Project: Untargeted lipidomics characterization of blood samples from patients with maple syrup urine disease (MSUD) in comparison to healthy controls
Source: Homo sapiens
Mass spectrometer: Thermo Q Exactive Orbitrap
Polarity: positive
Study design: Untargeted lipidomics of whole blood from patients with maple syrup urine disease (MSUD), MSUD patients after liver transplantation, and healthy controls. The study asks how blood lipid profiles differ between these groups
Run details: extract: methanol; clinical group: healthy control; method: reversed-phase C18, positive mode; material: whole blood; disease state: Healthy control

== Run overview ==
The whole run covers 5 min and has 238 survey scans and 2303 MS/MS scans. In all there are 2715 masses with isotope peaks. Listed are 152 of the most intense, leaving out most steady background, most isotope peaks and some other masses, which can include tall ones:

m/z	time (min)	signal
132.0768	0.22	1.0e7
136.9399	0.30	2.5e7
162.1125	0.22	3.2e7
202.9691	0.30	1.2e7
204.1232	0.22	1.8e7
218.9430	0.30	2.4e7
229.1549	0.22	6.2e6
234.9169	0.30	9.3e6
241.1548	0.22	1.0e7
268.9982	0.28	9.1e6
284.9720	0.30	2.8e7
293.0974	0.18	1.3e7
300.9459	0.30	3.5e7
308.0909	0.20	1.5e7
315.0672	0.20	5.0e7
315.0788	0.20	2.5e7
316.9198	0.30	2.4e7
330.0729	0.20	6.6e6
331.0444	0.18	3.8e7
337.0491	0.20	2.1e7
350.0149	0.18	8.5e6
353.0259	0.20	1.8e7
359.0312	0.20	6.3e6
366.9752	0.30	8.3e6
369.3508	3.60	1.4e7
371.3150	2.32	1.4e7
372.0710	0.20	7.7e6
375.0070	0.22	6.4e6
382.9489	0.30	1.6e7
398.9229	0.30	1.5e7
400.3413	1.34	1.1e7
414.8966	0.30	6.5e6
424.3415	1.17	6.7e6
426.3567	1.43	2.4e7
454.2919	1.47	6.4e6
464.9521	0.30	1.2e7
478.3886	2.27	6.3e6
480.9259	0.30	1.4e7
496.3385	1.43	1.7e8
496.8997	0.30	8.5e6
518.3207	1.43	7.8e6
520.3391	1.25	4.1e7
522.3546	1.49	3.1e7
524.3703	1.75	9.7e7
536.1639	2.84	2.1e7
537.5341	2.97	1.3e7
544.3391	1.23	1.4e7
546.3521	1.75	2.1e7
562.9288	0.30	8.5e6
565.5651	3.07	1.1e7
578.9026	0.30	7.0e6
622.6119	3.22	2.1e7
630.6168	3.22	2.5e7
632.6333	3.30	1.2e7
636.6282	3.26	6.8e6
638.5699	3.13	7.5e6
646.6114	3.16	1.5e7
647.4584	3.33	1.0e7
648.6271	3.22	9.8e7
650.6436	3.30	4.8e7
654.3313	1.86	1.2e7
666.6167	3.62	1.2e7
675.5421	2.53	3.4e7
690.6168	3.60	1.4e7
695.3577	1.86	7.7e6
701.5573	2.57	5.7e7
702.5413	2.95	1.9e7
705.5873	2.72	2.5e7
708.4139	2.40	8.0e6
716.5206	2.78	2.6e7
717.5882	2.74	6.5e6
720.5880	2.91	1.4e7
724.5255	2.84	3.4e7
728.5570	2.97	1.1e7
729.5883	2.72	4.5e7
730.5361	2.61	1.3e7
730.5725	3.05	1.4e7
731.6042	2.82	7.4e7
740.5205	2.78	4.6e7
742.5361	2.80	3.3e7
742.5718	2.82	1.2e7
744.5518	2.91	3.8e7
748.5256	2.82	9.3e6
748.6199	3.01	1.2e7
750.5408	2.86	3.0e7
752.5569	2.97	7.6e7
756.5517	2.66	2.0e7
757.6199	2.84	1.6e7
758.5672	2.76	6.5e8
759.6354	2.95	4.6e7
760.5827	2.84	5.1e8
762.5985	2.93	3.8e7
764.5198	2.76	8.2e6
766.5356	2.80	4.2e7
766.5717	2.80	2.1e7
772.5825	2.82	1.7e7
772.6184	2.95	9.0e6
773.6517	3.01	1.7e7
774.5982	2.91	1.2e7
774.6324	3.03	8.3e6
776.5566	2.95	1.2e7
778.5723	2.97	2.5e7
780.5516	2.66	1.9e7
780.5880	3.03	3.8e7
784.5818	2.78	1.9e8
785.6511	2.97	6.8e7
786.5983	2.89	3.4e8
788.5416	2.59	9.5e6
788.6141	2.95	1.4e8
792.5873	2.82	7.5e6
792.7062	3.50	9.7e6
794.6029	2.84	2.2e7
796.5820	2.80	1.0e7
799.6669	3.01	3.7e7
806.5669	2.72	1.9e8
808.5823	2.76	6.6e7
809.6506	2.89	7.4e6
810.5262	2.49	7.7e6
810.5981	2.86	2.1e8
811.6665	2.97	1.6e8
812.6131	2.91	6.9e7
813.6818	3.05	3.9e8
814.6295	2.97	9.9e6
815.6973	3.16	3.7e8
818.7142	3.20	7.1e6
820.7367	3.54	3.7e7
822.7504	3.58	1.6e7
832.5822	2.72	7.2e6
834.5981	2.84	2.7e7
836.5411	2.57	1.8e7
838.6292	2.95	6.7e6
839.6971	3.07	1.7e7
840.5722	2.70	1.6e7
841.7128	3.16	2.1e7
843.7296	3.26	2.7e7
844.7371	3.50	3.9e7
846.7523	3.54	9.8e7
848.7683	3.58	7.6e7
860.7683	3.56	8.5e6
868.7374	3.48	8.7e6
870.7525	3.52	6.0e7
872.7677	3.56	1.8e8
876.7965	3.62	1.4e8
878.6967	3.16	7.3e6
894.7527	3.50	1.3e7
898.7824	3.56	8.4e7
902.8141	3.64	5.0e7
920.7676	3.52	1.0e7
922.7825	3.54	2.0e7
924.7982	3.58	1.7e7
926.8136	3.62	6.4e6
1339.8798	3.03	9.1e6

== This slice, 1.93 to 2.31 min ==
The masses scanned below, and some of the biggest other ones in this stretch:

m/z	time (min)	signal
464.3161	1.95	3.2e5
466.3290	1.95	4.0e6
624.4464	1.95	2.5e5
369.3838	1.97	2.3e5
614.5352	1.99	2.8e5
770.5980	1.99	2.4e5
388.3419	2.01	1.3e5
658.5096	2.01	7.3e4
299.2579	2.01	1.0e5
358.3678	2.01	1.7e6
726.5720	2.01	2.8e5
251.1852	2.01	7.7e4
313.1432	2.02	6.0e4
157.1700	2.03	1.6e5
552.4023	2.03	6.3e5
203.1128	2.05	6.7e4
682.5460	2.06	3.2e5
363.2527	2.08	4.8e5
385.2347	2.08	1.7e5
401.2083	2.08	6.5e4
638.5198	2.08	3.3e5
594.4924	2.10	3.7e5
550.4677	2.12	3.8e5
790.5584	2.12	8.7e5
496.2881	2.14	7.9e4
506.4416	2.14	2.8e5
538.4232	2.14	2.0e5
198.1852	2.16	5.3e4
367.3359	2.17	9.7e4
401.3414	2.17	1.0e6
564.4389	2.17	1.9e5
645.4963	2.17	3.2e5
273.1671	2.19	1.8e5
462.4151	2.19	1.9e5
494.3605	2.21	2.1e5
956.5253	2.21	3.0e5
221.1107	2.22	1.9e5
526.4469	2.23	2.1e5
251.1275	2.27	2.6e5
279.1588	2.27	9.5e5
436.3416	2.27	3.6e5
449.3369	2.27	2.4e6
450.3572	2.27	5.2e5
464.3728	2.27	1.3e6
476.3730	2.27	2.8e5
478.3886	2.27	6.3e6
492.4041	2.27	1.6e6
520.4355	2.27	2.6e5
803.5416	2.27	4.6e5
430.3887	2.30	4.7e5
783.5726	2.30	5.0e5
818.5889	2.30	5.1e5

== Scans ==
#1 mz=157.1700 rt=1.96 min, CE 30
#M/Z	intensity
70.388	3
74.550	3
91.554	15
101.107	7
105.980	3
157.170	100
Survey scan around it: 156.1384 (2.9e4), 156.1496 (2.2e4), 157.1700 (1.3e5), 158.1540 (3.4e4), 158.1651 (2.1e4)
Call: The ion is C9H21N2+. A better scan would help confirm this.

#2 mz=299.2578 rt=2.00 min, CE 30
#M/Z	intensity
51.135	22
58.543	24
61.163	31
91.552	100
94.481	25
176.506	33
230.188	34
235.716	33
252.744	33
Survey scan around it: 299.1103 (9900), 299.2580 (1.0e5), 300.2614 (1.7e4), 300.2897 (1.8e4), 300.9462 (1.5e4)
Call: The ion is C18H35O3+. A better scan would help confirm this. Much of the strong signal is not assigned to this ion.

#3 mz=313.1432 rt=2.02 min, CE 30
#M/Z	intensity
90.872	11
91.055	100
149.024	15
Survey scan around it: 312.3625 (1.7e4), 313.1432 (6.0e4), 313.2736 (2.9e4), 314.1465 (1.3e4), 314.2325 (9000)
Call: [M+H]+ of C19H20O4; probably Benzyl butyl phthalate, CCCCOC(=O)c1ccccc1C(=O)OCc1ccccc1 or a near isomer. Confidence 0.88. Likely class: Benzene and substituted derivatives.
Peaks: 149.024: C8H5O3+ | 91.055: C7H7+

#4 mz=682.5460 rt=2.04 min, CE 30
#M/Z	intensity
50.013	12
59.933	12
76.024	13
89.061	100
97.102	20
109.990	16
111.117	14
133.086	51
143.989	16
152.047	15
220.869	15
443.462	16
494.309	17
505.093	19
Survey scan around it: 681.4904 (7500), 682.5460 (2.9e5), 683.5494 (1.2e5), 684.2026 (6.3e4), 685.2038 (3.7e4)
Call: Tentatively CCCCCCCCC=CCCCCCCCCOCCOCCOCCOCCOCCOCCOCCOCCOCCO or a related isomer (C36H72O10, [M+NH4]+). Confidence 0.55. Likely class: Organooxygen compounds. A better scan would help confirm this.
Peaks: 152.047: C8H8O3+• | 111.117: C8H15+ | 97.102: C7H13+

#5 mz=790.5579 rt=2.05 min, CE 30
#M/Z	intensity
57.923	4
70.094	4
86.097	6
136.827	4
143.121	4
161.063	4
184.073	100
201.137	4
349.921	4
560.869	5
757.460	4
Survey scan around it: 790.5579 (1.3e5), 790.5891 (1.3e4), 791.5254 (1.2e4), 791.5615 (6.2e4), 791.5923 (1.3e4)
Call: Tentative composition C42H81NO10P+. Confidence 0.89.
Peaks: 184.073: C5H15NO4P+ | 86.097: C5H12N+

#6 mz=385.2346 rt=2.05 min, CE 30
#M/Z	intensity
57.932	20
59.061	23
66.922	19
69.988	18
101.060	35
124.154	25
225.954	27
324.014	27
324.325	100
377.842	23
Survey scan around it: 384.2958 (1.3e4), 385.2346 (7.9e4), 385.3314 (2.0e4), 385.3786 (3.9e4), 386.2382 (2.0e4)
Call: The ion is C22H34NaO4+. Another ion of the same compound would help confirm this. Much of the strong signal is not assigned to this ion. The spectrum may be mixed.

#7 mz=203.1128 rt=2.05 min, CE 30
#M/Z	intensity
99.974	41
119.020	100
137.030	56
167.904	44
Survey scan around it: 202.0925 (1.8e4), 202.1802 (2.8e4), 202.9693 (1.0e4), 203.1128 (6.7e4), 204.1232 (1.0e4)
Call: Likely magnesium adduct ion: MgC8H19O4+. A better scan would help confirm this. Confidence 0.78.

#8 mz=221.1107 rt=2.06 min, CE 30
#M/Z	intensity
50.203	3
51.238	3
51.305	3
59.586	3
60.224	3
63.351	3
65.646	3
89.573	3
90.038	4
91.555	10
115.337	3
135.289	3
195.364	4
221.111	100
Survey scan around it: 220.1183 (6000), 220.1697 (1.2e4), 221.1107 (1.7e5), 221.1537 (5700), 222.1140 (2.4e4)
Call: The ion is C12H17N2S+. A better scan would help confirm this.

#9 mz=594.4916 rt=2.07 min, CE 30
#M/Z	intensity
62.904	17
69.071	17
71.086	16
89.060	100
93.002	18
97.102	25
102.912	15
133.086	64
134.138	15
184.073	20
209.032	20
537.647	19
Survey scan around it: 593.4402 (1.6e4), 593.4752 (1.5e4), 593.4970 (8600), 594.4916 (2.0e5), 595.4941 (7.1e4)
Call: Tentatively CCCCCCCCC=CCCCCCCCCOCCOCCOCCOCCOCCOCCOCCO or a related isomer (C32H64O8, [M+NH4]+). Confidence 0.55. Likely class: Organooxygen compounds. A better scan would help confirm this.
Peaks: 97.102: C7H13+ | 71.086: C5H11+ | 69.071: C5H9+

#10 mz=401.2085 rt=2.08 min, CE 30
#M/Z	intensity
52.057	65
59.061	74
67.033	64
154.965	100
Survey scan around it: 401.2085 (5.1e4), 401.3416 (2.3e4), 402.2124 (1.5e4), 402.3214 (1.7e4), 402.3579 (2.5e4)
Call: Appears at about the same time as scan 6, and together they fit one molecule, C22H34O4, as [M+Na]+ there and [M+K]+ here. So this ion is probably C22H34KO4+.

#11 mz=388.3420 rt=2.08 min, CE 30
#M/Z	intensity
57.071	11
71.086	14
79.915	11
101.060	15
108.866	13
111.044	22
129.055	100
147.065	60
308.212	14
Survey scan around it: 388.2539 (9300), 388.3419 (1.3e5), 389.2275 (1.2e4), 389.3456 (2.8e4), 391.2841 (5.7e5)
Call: Best structure, with high confidence: Di(2-ethylhexyl) adipate, CCCCC(CC)COC(=O)CCCCC(=O)OCC(CC)CCCC (C22H42O4, [M+NH4]+). Confidence 0.92.
Candidates for C22H42O4 [M+NH4]+, with the chance of each: Di(2-ethylhexyl) adipate, CCCCC(CC)COC(=O)CCCCC(=O)OCC(CC)CCCC 0.92 | none of these 0.08
Peaks: 147.065: C6H11O4+ | 129.055: C6H9O3+ | 111.044: C6H7O2+ | 101.060: C5H9O2+ | 71.086: C5H11+ | 57.071: C4H9+ (piece *CCCC)

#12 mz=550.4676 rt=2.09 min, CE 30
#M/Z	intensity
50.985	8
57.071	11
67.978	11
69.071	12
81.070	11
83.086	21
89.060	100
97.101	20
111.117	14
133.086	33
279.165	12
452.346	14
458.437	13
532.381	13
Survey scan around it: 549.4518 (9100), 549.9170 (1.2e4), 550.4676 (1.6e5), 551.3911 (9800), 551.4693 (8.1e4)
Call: Tentatively CCCCCCCCC=CCCCCCCCCOCCOCCOCCOCCOCCOCCO or a related isomer (C30H60O7, [M+NH4]+). Confidence 0.59. Likely class: Organooxygen compounds.
Peaks: 111.117: C8H15+ | 97.101: C7H13+ | 83.086: C6H11+ | 81.070: C6H9+ | 69.071: C5H9+ | 57.071: C4H9+

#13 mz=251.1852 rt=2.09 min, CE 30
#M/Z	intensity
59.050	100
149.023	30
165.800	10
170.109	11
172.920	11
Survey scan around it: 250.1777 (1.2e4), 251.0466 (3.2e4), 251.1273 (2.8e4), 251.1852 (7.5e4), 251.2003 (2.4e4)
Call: Tentatively Tetrapropylene glycol, CC(O)COC(C)COC(C)COC(C)CO (C12H26O5, [M+H]+). Confidence 0.63. Likely class: Organooxygen compounds. A better scan would help confirm this. The spectrum may be mixed.
Candidates for C12H26O5 [M+H]+, with the chance of each: Tetrapropylene glycol, CC(O)COC(C)COC(C)COC(C)CO 0.63 | none of these 0.37
Peaks: 59.050: C3H7O+

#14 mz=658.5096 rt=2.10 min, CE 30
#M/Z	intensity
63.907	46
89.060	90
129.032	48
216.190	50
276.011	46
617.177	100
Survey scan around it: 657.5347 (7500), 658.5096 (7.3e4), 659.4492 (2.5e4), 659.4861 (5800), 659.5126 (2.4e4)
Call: Tentative composition C33H72NO11+. A better scan would help confirm this. Much of the strong signal is not assigned to this ion.

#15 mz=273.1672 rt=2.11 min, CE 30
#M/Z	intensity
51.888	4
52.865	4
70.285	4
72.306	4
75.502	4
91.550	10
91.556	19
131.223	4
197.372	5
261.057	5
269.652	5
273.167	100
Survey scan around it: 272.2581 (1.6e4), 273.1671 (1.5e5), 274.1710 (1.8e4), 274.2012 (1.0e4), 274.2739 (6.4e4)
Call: Tentative composition C12H26NaO5+. Another ion of the same compound would help confirm this.

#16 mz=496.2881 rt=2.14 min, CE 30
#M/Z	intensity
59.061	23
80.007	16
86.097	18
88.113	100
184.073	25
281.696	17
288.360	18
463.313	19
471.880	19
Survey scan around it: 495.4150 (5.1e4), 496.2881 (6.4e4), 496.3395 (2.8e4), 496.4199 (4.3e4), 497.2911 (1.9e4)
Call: Unknown. The spectrum may be mixed.

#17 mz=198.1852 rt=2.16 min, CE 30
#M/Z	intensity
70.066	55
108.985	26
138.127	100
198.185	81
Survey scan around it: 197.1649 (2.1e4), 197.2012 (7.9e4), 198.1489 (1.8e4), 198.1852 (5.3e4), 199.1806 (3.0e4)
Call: Tentative composition C12H24NO+.

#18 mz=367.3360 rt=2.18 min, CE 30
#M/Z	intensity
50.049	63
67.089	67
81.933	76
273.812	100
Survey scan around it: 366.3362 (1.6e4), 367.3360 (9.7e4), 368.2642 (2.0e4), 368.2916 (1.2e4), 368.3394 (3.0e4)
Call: The ion is C27H43+. A better scan would help confirm this. Much of the strong signal is not assigned to this ion.

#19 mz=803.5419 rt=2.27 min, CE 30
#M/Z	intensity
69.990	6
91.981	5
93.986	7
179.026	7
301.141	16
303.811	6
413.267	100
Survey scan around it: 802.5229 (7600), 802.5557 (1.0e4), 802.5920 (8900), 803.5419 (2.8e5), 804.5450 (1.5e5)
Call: Tentative composition C48H76NaO8+. Confidence 0.71. Likely class: Steroids and steroid derivatives.
Peaks: 413.267: C24H38NaO4+ | 301.141: C16H22NaO4+

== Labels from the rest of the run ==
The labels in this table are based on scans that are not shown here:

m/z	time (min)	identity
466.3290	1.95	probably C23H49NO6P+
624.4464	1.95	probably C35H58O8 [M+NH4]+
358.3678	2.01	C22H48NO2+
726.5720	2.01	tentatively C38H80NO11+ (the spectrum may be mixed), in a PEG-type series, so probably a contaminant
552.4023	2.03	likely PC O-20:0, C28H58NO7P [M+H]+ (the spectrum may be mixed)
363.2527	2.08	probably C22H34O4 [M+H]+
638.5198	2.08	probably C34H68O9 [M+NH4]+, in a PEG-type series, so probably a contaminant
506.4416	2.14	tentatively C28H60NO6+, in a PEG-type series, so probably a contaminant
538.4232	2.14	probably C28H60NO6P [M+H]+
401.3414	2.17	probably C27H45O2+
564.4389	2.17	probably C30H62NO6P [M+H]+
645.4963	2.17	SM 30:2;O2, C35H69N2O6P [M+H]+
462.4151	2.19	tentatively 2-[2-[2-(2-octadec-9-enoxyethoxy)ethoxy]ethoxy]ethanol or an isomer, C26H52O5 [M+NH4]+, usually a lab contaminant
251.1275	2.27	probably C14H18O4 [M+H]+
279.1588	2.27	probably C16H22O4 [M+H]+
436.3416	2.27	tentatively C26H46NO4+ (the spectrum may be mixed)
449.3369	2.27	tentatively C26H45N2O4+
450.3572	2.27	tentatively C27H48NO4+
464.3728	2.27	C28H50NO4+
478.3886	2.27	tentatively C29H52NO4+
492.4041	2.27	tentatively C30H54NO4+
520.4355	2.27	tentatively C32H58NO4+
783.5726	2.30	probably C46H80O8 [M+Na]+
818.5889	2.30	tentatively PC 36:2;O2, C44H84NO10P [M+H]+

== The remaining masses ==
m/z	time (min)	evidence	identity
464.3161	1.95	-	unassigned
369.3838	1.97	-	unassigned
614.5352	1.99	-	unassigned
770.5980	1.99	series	likely an ethoxylated polymer, in a series with steps of C2H4O
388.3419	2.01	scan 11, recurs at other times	Di(2-ethylhexyl) adipate, C22H42O4 [M+NH4]+, usually a lab contaminant (perhaps background, or a peak's tail)
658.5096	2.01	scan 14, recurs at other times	tentatively C33H72NO11+ (the spectrum may be mixed) (perhaps background, or a peak's tail)
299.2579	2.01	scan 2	probably C18H35O3+ (the spectrum may be mixed)
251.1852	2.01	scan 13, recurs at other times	tentatively Tetrapropylene glycol, C12H26O5 [M+H]+ (the spectrum may be mixed), usually a lab contaminant (perhaps background, or a peak's tail)
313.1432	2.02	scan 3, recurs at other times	likely Benzyl butyl phthalate or an isomer, C19H20O4 [M+H]+, usually a lab contaminant (perhaps background, or a peak's tail)
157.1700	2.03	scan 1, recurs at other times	probably C9H21N2+ (perhaps background, or a peak's tail)
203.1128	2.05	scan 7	probably a magnesium adduct ion
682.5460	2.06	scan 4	tentatively CCCCCCCCC=CCCCCCCCCOCCOCCOCCOCCOCCOCCOCCOCCOCCO or an isomer, C36H72O10 [M+NH4]+, usually a lab contaminant
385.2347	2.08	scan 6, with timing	probably [M+Na]+ of the molecule that gives 363.2527 (C22H34O4)
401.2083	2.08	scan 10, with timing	probably [M+K]+ of the molecule that gives 363.2527 (C22H34O4)
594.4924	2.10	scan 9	tentatively CCCCCCCCC=CCCCCCCCCOCCOCCOCCOCCOCCOCCOCCO or an isomer, C32H64O8 [M+NH4]+, usually a lab contaminant
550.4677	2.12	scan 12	tentatively CCCCCCCCC=CCCCCCCCCOCCOCCOCCOCCOCCOCCO or an isomer, C30H60O7 [M+NH4]+, usually a lab contaminant
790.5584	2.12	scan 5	tentatively C42H81NO10P+
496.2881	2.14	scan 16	unassigned
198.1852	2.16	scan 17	tentatively C12H24NO+
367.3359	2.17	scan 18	probably C27H43+ (the spectrum may be mixed)
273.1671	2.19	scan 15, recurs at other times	tentatively C12H26NaO5+ (perhaps background, or a peak's tail)
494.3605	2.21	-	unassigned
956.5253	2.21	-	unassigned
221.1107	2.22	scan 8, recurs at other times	probably C12H17N2S+ (perhaps background, or a peak's tail)
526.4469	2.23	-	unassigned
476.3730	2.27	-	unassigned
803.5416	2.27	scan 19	tentatively C48H76NaO8+
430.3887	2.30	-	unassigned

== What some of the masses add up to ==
- At 2.08 min, 3 masses probably come from one molecule, C22H34O4: 363.2527 [M+H]+, 385.2347 [M+Na]+ and 401.2083 [M+K]+.